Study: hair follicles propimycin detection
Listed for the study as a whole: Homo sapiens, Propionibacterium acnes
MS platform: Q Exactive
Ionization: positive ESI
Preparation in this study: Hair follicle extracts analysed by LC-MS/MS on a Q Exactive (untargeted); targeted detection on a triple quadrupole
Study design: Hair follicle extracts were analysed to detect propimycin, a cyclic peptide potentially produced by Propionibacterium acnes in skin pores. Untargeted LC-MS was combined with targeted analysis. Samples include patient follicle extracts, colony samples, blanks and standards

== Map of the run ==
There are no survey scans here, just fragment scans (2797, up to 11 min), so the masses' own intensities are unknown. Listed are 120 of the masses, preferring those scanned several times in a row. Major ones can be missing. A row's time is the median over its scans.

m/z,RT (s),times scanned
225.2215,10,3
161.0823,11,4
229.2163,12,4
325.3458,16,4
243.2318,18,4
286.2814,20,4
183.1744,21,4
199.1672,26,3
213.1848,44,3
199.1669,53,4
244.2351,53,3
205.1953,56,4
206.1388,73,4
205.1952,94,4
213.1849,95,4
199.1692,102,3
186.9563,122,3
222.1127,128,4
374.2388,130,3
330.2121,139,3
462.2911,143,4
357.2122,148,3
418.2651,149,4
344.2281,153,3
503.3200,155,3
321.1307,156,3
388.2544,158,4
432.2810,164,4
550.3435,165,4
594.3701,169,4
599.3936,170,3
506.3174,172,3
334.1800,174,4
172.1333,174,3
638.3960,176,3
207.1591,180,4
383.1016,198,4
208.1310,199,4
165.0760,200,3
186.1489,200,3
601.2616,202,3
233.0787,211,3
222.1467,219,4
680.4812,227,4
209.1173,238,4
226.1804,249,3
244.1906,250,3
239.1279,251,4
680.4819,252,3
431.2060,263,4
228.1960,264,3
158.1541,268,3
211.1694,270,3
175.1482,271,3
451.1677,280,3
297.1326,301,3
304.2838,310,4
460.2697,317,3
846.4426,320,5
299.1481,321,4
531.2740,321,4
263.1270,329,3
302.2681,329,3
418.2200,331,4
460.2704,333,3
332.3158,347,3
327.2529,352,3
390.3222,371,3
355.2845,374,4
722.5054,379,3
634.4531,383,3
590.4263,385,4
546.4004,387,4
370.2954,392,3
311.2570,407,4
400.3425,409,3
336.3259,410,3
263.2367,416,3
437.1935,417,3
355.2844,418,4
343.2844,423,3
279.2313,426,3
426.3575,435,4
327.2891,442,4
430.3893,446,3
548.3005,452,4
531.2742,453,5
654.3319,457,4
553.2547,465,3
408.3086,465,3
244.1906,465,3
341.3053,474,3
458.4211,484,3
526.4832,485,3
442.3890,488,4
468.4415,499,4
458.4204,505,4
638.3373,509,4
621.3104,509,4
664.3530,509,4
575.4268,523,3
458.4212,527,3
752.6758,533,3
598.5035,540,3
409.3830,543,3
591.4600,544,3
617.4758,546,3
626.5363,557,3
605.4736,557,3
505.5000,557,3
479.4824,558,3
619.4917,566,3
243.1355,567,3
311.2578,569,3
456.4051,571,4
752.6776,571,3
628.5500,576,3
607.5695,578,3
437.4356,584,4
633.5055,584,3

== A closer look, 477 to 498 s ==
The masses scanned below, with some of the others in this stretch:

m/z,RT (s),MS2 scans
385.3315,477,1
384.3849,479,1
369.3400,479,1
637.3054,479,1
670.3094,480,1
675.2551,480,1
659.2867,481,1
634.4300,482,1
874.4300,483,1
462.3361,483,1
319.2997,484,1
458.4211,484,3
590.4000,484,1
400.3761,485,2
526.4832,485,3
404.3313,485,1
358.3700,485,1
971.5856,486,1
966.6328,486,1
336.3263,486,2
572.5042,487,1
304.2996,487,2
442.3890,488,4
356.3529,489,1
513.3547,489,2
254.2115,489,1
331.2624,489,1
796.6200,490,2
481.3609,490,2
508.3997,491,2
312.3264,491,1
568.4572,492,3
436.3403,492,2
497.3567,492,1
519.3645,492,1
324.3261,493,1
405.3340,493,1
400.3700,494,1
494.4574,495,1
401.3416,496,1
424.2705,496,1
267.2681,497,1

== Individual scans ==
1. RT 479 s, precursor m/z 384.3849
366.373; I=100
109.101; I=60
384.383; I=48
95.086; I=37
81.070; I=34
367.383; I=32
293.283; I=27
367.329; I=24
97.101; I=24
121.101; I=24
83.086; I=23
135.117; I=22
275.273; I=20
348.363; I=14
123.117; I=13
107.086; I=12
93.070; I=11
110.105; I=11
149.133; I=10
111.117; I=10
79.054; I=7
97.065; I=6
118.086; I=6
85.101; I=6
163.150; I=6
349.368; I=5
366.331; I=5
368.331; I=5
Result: Tentative composition C24H50NO2+.
Annotated peaks:
- 79.054: C6H7+
- 81.070: C6H9+
- 83.086: C6H11+
- 85.101: C6H13+
- 93.070: C7H9+
- 95.086: C7H11+
- 97.065: C6H9O+
- 97.101: C7H13+
- 107.086: C8H11+
- 109.101: C8H13+
- 111.117: C8H15+
- 118.086: C5H12NO2+
- 149.133: C11H17+
- 348.363: C24H46N+
- 366.373: C24H48NO+
- 384.383: C24H50NO2+ precursor

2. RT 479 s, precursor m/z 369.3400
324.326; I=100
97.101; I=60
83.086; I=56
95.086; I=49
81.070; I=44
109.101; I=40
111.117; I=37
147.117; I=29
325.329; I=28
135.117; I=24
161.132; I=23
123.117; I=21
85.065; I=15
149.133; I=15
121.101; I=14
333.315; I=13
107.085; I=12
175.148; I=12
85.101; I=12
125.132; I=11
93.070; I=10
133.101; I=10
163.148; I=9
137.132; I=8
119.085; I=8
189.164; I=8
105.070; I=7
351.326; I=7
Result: Fragments with one fitting formula: 163.148 C12H19+, 161.132 C12H17+, 149.133 C11H17+, 147.117 C11H15+, 137.132 C10H17+, 133.101 C10H13+, 125.132 C9H17+, 119.085 C9H11+, 111.117 C8H15+, 109.101 C8H13+, 107.085 C8H11+, 105.070 C8H9+, 97.101 C7H13+, 95.086 C7H11+, 93.070 C7H9+, 85.101 C6H13+, 85.065 C5H9O+, 83.086 C6H11+, 81.070 C6H9+. Formula: undetermined. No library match.

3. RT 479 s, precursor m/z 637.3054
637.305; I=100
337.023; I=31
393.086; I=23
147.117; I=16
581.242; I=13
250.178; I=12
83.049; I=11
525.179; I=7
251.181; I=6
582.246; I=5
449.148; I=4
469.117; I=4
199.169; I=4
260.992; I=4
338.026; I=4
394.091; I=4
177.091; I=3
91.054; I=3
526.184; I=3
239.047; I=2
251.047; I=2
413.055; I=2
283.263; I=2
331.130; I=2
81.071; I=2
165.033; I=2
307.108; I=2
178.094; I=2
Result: Likely formula C33H50O8P2 ([M+H]+, ion C33H51O8P2+).
Structure candidates for C33H50O8P2 [M+H]+, most likely first:
- CC(C)(C)c1ccc(OP2(=O)OCC3(CO2)COP(=O)(Oc2ccc(C(C)(C)C)cc2C(C)(C)C)OC3)c(C(C)(C)C)c1: 0.48
- none of these: 0.52
Annotated peaks:
- 81.071: C6H9+
- 83.049: C5H7O+
- 91.054: C7H7+
- 147.117: C11H15+
- 177.091: C11H13O2+
- 199.169: C12H23O2+
- 239.047: C11H12O4P+
- 251.047: C12H12O4P+
- 260.992: C5H11O8P2+
- 283.263: C18H35O2+
- 337.023: C11H15O8P2+
- 393.086: C15H23O8P2+
- 413.055: C17H19O8P2+
- 449.148: C19H31O8P2+
- 469.117: C21H27O8P2+
- 525.179: C25H35O8P2+
- 581.242: C29H43O8P2+
- 637.305: C33H51O8P2+ precursor

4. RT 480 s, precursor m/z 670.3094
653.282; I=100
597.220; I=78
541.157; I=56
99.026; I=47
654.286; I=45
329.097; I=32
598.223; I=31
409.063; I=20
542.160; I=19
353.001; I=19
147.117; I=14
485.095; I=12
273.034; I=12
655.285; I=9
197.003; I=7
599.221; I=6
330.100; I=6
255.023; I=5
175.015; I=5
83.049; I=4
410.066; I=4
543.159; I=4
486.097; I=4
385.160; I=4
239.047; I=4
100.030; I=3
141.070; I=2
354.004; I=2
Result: Neutral losses: NH3 to 653.282. Fragments with one fitting formula: 147.117 C11H15+. Formula: undetermined. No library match.

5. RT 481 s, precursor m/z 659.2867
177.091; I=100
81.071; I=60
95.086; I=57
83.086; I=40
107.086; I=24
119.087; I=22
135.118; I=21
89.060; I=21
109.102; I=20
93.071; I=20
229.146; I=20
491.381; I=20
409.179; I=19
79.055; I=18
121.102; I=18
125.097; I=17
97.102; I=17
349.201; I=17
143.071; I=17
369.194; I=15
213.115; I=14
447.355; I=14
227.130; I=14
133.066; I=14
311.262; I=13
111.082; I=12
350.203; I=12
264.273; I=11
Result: Appears at about the same time as scan 3, and the two masses fit one molecule, C33H50O8P2, as [M+H]+ there and [M+Na]+ here. Tentatively CC(C)(C)c1ccc(OP2(=O)OCC3(CO2)COP(=O)(Oc2ccc(C(C)(C)C)cc2C(C)(C)C)OC3)c(C(C)(C)C)c1 (C33H50O8P2, [M+Na]+). Another ion of the same compound would help confirm this.
Annotated peaks:
- 79.055: C6H7+
- 81.071: C6H9+
- 83.086: C6H11+
- 93.071: C7H9+
- 95.086: C7H11+
- 107.086: C8H11+
- 109.102: C8H13+
- 119.087: C9H11+
- 177.091: C11H13O2+
- 349.201: C20H29O5+
- 350.203: C27H26+•

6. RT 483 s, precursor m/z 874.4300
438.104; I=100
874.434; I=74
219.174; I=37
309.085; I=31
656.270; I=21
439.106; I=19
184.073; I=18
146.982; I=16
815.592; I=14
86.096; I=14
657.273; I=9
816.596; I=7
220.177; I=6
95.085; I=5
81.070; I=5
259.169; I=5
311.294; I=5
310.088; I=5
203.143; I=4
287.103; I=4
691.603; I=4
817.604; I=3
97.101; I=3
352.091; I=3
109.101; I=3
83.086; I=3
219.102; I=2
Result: Fragments with one fitting formula: 95.085 C7H11+, 86.096 C5H12N+, 81.070 C6H9+. Formula: undetermined. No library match.

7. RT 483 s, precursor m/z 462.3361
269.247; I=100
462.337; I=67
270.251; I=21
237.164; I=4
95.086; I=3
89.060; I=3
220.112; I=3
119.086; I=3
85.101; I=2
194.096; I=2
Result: Ion formula C31H44NO2+; adduct and structure open.
Structure candidates for C31H40O2 [M+NH4]+, most likely first:
- Menaquinone-4, CC(C)=CCCC(C)=CCCC(C)=CCCC(C)=CCC1=C(C)C(=O)c2ccccc2C1=O: 0.14
- none of these: 0.86
Annotated peaks:
- 269.247: C17H33O2+
- 462.337: C31H44NO2+ precursor

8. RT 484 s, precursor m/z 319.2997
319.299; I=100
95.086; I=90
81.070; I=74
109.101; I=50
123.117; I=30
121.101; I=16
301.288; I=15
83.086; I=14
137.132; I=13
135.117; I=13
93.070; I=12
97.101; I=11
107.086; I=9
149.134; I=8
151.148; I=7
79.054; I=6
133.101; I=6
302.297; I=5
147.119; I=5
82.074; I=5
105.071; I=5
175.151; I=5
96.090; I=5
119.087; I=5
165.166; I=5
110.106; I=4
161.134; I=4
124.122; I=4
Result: Ion formula C22H39O+; adduct and structure open. Class: Fatty Acyls.
Annotated peaks:
- 79.054: C6H7+
- 81.070: C6H9+
- 83.086: C6H11+
- 93.070: C7H9+
- 95.086: C7H11+
- 97.101: C7H13+
- 107.086: C8H11+
- 109.101: C8H13+
- 133.101: C10H13+
- 137.132: C10H17+
- 151.148: C11H19+
- 301.288: C22H37+
- 319.299: C22H39O+ precursor

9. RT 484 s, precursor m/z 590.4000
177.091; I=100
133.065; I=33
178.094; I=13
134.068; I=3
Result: Ranked ion formulas (unconfirmed): C29H56N3O9+, score 0.09. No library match.

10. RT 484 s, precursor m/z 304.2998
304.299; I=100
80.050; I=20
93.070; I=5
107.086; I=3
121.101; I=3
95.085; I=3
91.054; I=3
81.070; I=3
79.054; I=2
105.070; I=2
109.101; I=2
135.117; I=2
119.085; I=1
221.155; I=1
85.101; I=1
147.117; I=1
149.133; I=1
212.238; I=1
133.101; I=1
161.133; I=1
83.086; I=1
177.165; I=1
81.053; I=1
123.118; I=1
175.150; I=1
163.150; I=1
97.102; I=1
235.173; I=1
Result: Ion formula C21H38N+; adduct and structure open.
Annotated peaks:
- 79.054: C6H7+
- 80.050: C5H6N+
- 81.070: C6H9+
- 83.086: C6H11+
- 85.101: C6H13+
- 91.054: C7H7+
- 93.070: C7H9+
- 95.085: C7H11+
- 105.070: C8H9+
- 107.086: C8H11+
- 109.101: C8H13+
- 119.085: C9H11+
- 133.101: C10H13+
- 147.117: C11H15+
- 149.133: C11H17+
- 161.133: C12H17+
- 177.165: C13H21+
- 212.238: C14H30N+
- 304.299: C21H38N+ precursor

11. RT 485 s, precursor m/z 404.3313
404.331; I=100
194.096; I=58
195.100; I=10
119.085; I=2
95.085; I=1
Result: Ranked ion formulas (unconfirmed): C29H42N+, score 0.74. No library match.

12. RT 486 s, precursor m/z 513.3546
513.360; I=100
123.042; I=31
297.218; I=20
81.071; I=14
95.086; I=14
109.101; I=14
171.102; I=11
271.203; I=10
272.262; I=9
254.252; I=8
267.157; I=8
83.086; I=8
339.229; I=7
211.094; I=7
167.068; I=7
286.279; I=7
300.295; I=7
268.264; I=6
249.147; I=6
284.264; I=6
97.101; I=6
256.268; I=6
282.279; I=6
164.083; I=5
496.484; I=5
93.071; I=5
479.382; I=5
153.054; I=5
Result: Fragments with one fitting formula: 109.101 C8H13+, 97.101 C7H13+, 95.086 C7H11+, 93.071 C7H9+, 83.086 C6H11+, 81.071 C6H9+. Formula: undetermined. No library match.

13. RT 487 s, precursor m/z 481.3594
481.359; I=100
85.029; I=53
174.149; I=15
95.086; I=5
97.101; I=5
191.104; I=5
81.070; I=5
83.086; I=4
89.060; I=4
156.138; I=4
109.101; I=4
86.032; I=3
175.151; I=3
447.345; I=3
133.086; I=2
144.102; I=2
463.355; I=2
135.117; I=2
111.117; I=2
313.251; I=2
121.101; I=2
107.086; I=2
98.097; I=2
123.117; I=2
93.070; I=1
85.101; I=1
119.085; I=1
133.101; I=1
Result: Fragments with one fitting formula: 109.101 C8H13+, 97.101 C7H13+, 95.086 C7H11+, 89.060 C4H9O2+, 85.029 C4H5O2+, 83.086 C6H11+, 81.070 C6H9+. Formula: undetermined. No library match.

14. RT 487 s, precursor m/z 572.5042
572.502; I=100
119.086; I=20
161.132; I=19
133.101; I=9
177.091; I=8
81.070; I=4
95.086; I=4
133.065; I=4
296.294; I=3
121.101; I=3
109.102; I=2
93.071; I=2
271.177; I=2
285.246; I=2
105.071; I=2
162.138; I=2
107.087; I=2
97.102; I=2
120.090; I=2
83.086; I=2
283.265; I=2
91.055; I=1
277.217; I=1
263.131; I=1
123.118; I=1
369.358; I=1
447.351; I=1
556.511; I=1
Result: Ranked ion formulas (unconfirmed): C37H66NO3+, score 0.80. If right, neutral C37H65NO3, [M+H]+. Under C37H66NO3+: peaks explained: 296.294 C19H38NO+, 277.217 C18H29O2+, 177.091 C11H13O2+, 161.132 C12H17+, 133.101 C10H13+, 133.065 C9H9O+, 119.086 C9H11+, 95.086 C7H11+, 93.071 C7H9+, 91.055 C7H7+, 83.086 C6H11+, 81.070 C6H9+. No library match.

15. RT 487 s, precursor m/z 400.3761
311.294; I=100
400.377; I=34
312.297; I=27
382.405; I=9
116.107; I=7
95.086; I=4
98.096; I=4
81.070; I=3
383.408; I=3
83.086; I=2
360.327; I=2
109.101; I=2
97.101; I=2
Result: Tentatively 2-hydroxyethyl-dimethyl-(2-octadecanoyloxyethyl)azanium, CCCCCCCCCCCCCCCCCC(=O)OCC[N+](C)(C)CCO or a related isomer (C24H50NO3, [M]+).
Annotated peaks:
- 116.107: C6H14NO+
- 311.294: C20H39O2+
- 400.377: C24H50NO3+ precursor

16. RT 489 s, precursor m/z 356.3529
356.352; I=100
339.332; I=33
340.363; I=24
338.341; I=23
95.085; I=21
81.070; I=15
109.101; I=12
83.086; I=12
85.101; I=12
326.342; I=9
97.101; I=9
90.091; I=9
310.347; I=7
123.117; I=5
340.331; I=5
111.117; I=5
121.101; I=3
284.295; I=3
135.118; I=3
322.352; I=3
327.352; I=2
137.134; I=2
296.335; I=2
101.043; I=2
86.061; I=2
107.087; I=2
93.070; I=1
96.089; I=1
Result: Ion formula C22H46NO2+; adduct and structure open.
Annotated peaks:
- 81.070: C6H9+
- 83.086: C6H11+
- 85.101: C6H13+
- 86.061: C4H8NO+
- 90.091: C4H12NO+
- 93.070: C7H9+
- 95.085: C7H11+
- 97.101: C7H13+
- 109.101: C8H13+
- 111.117: C8H15+
- 284.295: C18H38NO+
- 310.347: C21H44N+
- 326.342: C21H44NO+
- 338.341: C22H44NO+
- 356.352: C22H46NO2+ precursor

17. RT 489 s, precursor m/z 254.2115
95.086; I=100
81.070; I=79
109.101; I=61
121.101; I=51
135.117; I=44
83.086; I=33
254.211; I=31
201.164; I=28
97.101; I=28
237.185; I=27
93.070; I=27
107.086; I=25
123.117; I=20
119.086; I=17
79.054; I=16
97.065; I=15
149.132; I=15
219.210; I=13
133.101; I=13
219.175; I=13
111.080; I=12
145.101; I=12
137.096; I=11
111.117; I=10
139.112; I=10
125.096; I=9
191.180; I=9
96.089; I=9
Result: Ion formula C15H28NO2+; adduct and structure open.
Annotated peaks:
- 79.054: C6H7+
- 81.070: C6H9+
- 83.086: C6H11+
- 93.070: C7H9+
- 95.086: C7H11+
- 97.065: C6H9O+
- 97.101: C7H13+
- 107.086: C8H11+
- 109.101: C8H13+
- 111.080: C7H11O+
- 111.117: C8H15+
- 119.086: C9H11+
- 125.096: C8H13O+
- 133.101: C10H13+
- 137.096: C9H13O+
- 139.112: C9H15O+
- 149.132: C11H17+
- 191.180: C14H23+
- 201.164: C15H21+
- 219.175: C15H23O+
- 237.185: C15H25O2+
- 254.211: C15H28NO2+ precursor

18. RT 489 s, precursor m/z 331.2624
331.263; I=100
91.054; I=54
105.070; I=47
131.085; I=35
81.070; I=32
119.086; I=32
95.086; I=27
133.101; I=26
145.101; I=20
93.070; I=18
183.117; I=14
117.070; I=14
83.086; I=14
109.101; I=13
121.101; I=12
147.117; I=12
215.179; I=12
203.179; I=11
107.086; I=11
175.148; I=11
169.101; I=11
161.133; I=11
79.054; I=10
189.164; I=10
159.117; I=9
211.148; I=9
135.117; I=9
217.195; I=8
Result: Likely formula C22H34O2 ([M+H]+, ion C22H35O2+). Class: Fatty Acyls.
Annotated peaks:
- 79.054: C6H7+
- 81.070: C6H9+
- 83.086: C6H11+
- 91.054: C7H7+
- 93.070: C7H9+
- 95.086: C7H11+
- 105.070: C8H9+
- 107.086: C8H11+
- 109.101: C8H13+
- 117.070: C9H9+
- 119.086: C9H11+
- 131.085: C10H11+
- 133.101: C10H13+
- 145.101: C11H13+
- 147.117: C11H15+
- 159.117: C12H15+
- 161.133: C12H17+
- 169.101: C13H13+
- 175.148: C13H19+
- 189.164: C14H21+
- 203.179: C15H23+
- 215.179: C16H23+
- 217.195: C16H25+
- 331.263: C22H35O2+ precursor

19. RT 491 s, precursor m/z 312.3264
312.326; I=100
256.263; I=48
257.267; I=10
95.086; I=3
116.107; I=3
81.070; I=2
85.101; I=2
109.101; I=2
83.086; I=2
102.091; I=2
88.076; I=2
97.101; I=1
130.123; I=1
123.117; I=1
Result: Ion formula C20H42NO+; adduct and structure open. May be an in-source fragment.
Annotated peaks:
- 81.070: C6H9+
- 83.086: C6H11+
- 85.101: C6H13+
- 95.086: C7H11+
- 109.101: C8H13+
- 116.107: C6H14NO+
- 256.263: C16H34NO+
- 312.326: C20H42NO+ precursor

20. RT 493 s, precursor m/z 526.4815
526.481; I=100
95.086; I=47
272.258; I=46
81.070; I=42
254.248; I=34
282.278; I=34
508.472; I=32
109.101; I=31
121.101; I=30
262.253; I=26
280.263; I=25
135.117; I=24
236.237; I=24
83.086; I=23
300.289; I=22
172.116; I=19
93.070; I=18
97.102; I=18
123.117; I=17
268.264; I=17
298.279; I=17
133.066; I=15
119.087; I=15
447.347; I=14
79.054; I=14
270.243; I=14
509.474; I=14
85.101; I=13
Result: Ion formula C32H64NO4+; adduct and structure open.
Annotated peaks:
- 79.054: C6H7+
- 81.070: C6H9+
- 83.086: C6H11+
- 85.101: C6H13+
- 93.070: C7H9+
- 95.086: C7H11+
- 97.102: C7H13+
- 109.101: C8H13+
- 236.237: C16H30N+
- 254.248: C16H32NO+
- 262.253: C18H32N+
- 268.264: C17H34NO+
- 270.243: C16H32NO2+
- 272.258: C16H34NO2+
- 280.263: C18H34NO+
- 282.278: C18H36NO+
- 300.289: C18H38NO2+
- 508.472: C32H62NO3+
- 526.481: C32H64NO4+ precursor

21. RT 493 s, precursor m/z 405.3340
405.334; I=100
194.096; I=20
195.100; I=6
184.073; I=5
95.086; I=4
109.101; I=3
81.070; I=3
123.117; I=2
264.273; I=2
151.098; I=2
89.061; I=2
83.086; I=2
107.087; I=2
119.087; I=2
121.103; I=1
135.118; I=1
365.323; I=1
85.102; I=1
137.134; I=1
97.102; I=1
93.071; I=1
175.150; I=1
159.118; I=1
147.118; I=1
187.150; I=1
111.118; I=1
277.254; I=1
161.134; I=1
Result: Ion formula C24H46NaO3+; adduct and structure open. Another ion of the same compound would help confirm this.

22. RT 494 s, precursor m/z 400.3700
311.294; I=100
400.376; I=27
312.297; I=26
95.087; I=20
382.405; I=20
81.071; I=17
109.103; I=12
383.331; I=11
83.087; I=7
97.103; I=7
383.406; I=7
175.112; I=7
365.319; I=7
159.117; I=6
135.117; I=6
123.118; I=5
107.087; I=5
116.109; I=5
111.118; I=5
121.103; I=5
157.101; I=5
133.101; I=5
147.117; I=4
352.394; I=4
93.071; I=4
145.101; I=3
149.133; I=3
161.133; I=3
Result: Fragments with one fitting formula: 159.117 C12H15+. Formula: undetermined. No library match.

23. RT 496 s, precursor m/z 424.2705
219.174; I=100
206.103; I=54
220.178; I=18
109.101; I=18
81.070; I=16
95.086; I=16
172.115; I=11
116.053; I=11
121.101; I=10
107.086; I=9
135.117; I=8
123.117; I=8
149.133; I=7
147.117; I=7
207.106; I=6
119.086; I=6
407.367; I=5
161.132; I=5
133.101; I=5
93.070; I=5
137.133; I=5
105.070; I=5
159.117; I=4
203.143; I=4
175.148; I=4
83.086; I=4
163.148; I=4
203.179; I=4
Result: Fragments with one fitting formula: 161.132 C12H17+, 149.133 C11H17+, 147.117 C11H15+, 133.101 C10H13+, 119.086 C9H11+, 109.101 C8H13+, 107.086 C8H11+, 95.086 C7H11+, 81.070 C6H9+. Ranked ion formulas (unconfirmed): C23H38NO6+, score 0.15. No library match.

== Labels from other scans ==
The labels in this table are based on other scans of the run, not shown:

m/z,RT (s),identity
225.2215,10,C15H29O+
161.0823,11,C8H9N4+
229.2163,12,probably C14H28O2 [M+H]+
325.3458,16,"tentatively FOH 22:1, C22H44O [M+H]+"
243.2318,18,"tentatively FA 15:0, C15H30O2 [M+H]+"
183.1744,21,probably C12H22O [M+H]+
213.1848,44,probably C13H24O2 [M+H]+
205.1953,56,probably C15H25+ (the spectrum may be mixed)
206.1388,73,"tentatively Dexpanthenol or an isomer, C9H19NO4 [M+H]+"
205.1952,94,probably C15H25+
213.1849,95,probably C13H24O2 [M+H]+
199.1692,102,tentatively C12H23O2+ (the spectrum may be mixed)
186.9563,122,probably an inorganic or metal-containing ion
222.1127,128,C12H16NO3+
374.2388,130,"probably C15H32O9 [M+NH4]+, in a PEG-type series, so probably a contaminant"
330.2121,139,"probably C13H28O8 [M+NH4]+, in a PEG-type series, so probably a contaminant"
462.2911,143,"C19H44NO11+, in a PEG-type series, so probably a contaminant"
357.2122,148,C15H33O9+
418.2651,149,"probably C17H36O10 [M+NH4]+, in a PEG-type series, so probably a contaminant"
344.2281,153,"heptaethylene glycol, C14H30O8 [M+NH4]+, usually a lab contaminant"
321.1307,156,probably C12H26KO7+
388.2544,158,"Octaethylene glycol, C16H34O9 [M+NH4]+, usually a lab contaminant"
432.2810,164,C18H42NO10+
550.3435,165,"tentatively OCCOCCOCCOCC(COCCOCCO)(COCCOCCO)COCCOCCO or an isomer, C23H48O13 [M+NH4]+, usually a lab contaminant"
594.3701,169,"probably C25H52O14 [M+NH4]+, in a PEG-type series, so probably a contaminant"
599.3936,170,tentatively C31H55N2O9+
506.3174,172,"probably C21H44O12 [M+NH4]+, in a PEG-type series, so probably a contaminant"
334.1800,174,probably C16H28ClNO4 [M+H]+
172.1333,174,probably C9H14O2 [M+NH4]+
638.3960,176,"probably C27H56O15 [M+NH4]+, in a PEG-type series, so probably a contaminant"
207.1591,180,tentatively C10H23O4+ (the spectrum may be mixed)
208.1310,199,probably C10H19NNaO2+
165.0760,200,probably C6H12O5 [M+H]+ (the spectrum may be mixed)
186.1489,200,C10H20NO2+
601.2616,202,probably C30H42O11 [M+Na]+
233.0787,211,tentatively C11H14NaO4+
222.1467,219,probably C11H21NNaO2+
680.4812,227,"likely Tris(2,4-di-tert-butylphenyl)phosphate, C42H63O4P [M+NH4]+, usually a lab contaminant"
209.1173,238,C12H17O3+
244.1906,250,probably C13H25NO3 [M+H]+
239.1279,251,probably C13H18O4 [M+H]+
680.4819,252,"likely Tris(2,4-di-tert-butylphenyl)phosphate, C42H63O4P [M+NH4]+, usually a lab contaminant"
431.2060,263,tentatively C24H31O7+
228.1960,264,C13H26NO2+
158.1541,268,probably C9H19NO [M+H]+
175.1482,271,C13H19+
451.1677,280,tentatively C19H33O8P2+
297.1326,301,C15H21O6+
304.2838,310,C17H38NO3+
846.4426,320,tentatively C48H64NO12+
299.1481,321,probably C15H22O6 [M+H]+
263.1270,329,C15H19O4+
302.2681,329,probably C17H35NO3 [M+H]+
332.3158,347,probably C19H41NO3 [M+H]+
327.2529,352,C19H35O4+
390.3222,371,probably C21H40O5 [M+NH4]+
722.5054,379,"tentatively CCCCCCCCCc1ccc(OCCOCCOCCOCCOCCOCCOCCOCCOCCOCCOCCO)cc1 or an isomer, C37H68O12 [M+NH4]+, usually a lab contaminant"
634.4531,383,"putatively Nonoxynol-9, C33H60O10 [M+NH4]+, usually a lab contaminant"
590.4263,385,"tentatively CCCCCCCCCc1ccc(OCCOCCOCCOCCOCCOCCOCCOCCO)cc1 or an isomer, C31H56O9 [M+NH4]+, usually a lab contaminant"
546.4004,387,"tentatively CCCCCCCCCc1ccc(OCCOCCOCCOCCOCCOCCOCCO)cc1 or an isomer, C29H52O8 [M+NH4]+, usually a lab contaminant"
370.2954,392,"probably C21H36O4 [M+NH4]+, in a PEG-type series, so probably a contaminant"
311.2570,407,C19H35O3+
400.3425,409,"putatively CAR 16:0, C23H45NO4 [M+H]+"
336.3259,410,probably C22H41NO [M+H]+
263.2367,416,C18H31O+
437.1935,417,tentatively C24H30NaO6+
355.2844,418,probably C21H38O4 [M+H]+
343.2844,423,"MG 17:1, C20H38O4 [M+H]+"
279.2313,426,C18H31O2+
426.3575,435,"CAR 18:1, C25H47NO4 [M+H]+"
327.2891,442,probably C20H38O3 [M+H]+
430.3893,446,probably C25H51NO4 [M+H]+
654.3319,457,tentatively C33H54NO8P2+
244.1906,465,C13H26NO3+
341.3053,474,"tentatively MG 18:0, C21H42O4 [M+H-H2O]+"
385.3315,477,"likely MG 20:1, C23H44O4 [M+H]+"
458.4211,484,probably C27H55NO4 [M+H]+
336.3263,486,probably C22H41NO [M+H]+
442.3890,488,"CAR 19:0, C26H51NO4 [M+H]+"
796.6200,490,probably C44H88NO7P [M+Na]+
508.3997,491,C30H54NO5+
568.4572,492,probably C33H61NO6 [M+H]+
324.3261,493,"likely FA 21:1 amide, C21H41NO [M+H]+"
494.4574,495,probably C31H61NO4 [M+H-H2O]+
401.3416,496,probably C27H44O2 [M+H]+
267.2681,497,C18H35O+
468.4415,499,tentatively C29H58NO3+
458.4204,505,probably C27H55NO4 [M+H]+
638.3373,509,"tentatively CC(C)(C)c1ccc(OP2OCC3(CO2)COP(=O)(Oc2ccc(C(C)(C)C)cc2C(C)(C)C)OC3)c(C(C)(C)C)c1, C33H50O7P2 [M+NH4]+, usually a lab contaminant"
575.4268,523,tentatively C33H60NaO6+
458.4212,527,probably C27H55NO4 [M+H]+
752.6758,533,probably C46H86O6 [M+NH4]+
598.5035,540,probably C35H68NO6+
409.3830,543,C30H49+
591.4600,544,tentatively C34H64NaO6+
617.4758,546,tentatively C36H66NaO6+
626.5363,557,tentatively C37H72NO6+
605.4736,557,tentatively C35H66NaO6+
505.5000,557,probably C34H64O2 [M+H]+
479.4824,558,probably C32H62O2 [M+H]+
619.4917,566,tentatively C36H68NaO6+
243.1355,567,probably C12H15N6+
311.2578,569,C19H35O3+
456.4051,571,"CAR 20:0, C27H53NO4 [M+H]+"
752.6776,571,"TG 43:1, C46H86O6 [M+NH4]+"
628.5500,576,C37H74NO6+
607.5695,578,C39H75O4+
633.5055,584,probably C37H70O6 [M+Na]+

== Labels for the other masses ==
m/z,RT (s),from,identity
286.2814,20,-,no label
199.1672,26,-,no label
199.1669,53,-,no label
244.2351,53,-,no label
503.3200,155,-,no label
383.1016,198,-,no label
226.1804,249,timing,probably [M+H-H2O]+ of the molecule that gives 244.1906 (C13H25NO3)
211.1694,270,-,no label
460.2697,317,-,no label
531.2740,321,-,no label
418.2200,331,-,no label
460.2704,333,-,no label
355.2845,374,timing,probably [M+H-H2O]+ of the molecule that gives 390.3222 (C21H40O5)
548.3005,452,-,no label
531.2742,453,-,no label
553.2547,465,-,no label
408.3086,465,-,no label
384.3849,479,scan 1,tentatively C24H50NO2+
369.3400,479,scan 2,no label
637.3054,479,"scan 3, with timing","probably [M+H]+ of the molecule that gives 659.2867 (C33H50O8P2), usually a lab contaminant"
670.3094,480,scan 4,no label
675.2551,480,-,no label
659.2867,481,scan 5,"tentatively CC(C)(C)c1ccc(OP2(=O)OCC3(CO2)COP(=O)(Oc2ccc(C(C)(C)C)cc2C(C)(C)C)OC3)c(C(C)(C)C)c1, C33H50O8P2 [M+Na]+, usually a lab contaminant"
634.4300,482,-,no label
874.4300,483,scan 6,no label
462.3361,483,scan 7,C31H44NO2+
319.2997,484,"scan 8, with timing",probably [M+H-NH3]+ of the molecule that gives 336.3263 (C22H41NO)
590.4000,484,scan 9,no label
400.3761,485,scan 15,"tentatively 2-hydroxyethyl-dimethyl-(2-octadecanoyloxyethyl)azanium or an isomer, C24H50NO3 [M]+, usually a lab contaminant"
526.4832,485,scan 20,C32H64NO4+
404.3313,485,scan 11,no label
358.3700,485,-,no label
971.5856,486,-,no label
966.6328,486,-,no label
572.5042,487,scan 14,no label
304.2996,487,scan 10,C21H38N+
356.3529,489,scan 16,C22H46NO2+
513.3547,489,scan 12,no label
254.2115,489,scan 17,C15H28NO2+
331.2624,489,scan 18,probably C22H34O2 [M+H]+
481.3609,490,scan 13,no label
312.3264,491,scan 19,C20H42NO+
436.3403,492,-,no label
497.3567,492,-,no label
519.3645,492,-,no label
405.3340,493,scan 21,probably C24H46NaO3+
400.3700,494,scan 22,no label
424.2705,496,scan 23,no label
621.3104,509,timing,"probably [M+H]+ of the molecule that gives 638.3373 (C33H50O7P2), usually a lab contaminant"
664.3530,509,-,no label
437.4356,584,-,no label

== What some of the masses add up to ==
- At 250 s, 2 masses probably come from one molecule, C13H25NO3: 244.1906 [M+H]+ and 226.1804 [M+H-H2O]+.
- At 371 s, 2 masses probably come from one molecule, C21H40O5: 390.3222 [M+NH4]+ and 355.2845 [M+H-H2O]+.
- At 481 s, 2 masses probably come from one molecule, tentatively CC(C)(C)c1ccc(OP2(=O)OCC3(CO2)COP(=O)(Oc2ccc(C(C)(C)C)cc2C(C)(C)C)OC3)c(C(C)(C)C)c1 (C33H50O8P2), usually a lab contaminant: 659.2867 [M+Na]+ and 637.3054 [M+H]+.
- At 486 s, 2 masses probably come from one molecule, C22H41NO: 336.3263 [M+H]+ and 319.2997 [M+H-NH3]+.
- At 509 s, 2 masses probably come from one molecule, tentatively CC(C)(C)c1ccc(OP2OCC3(CO2)COP(=O)(Oc2ccc(C(C)(C)C)cc2C(C)(C)C)OC3)c(C(C)(C)C)c1 (C33H50O7P2), usually a lab contaminant: 638.3373 [M+NH4]+ and 621.3104 [M+H]+.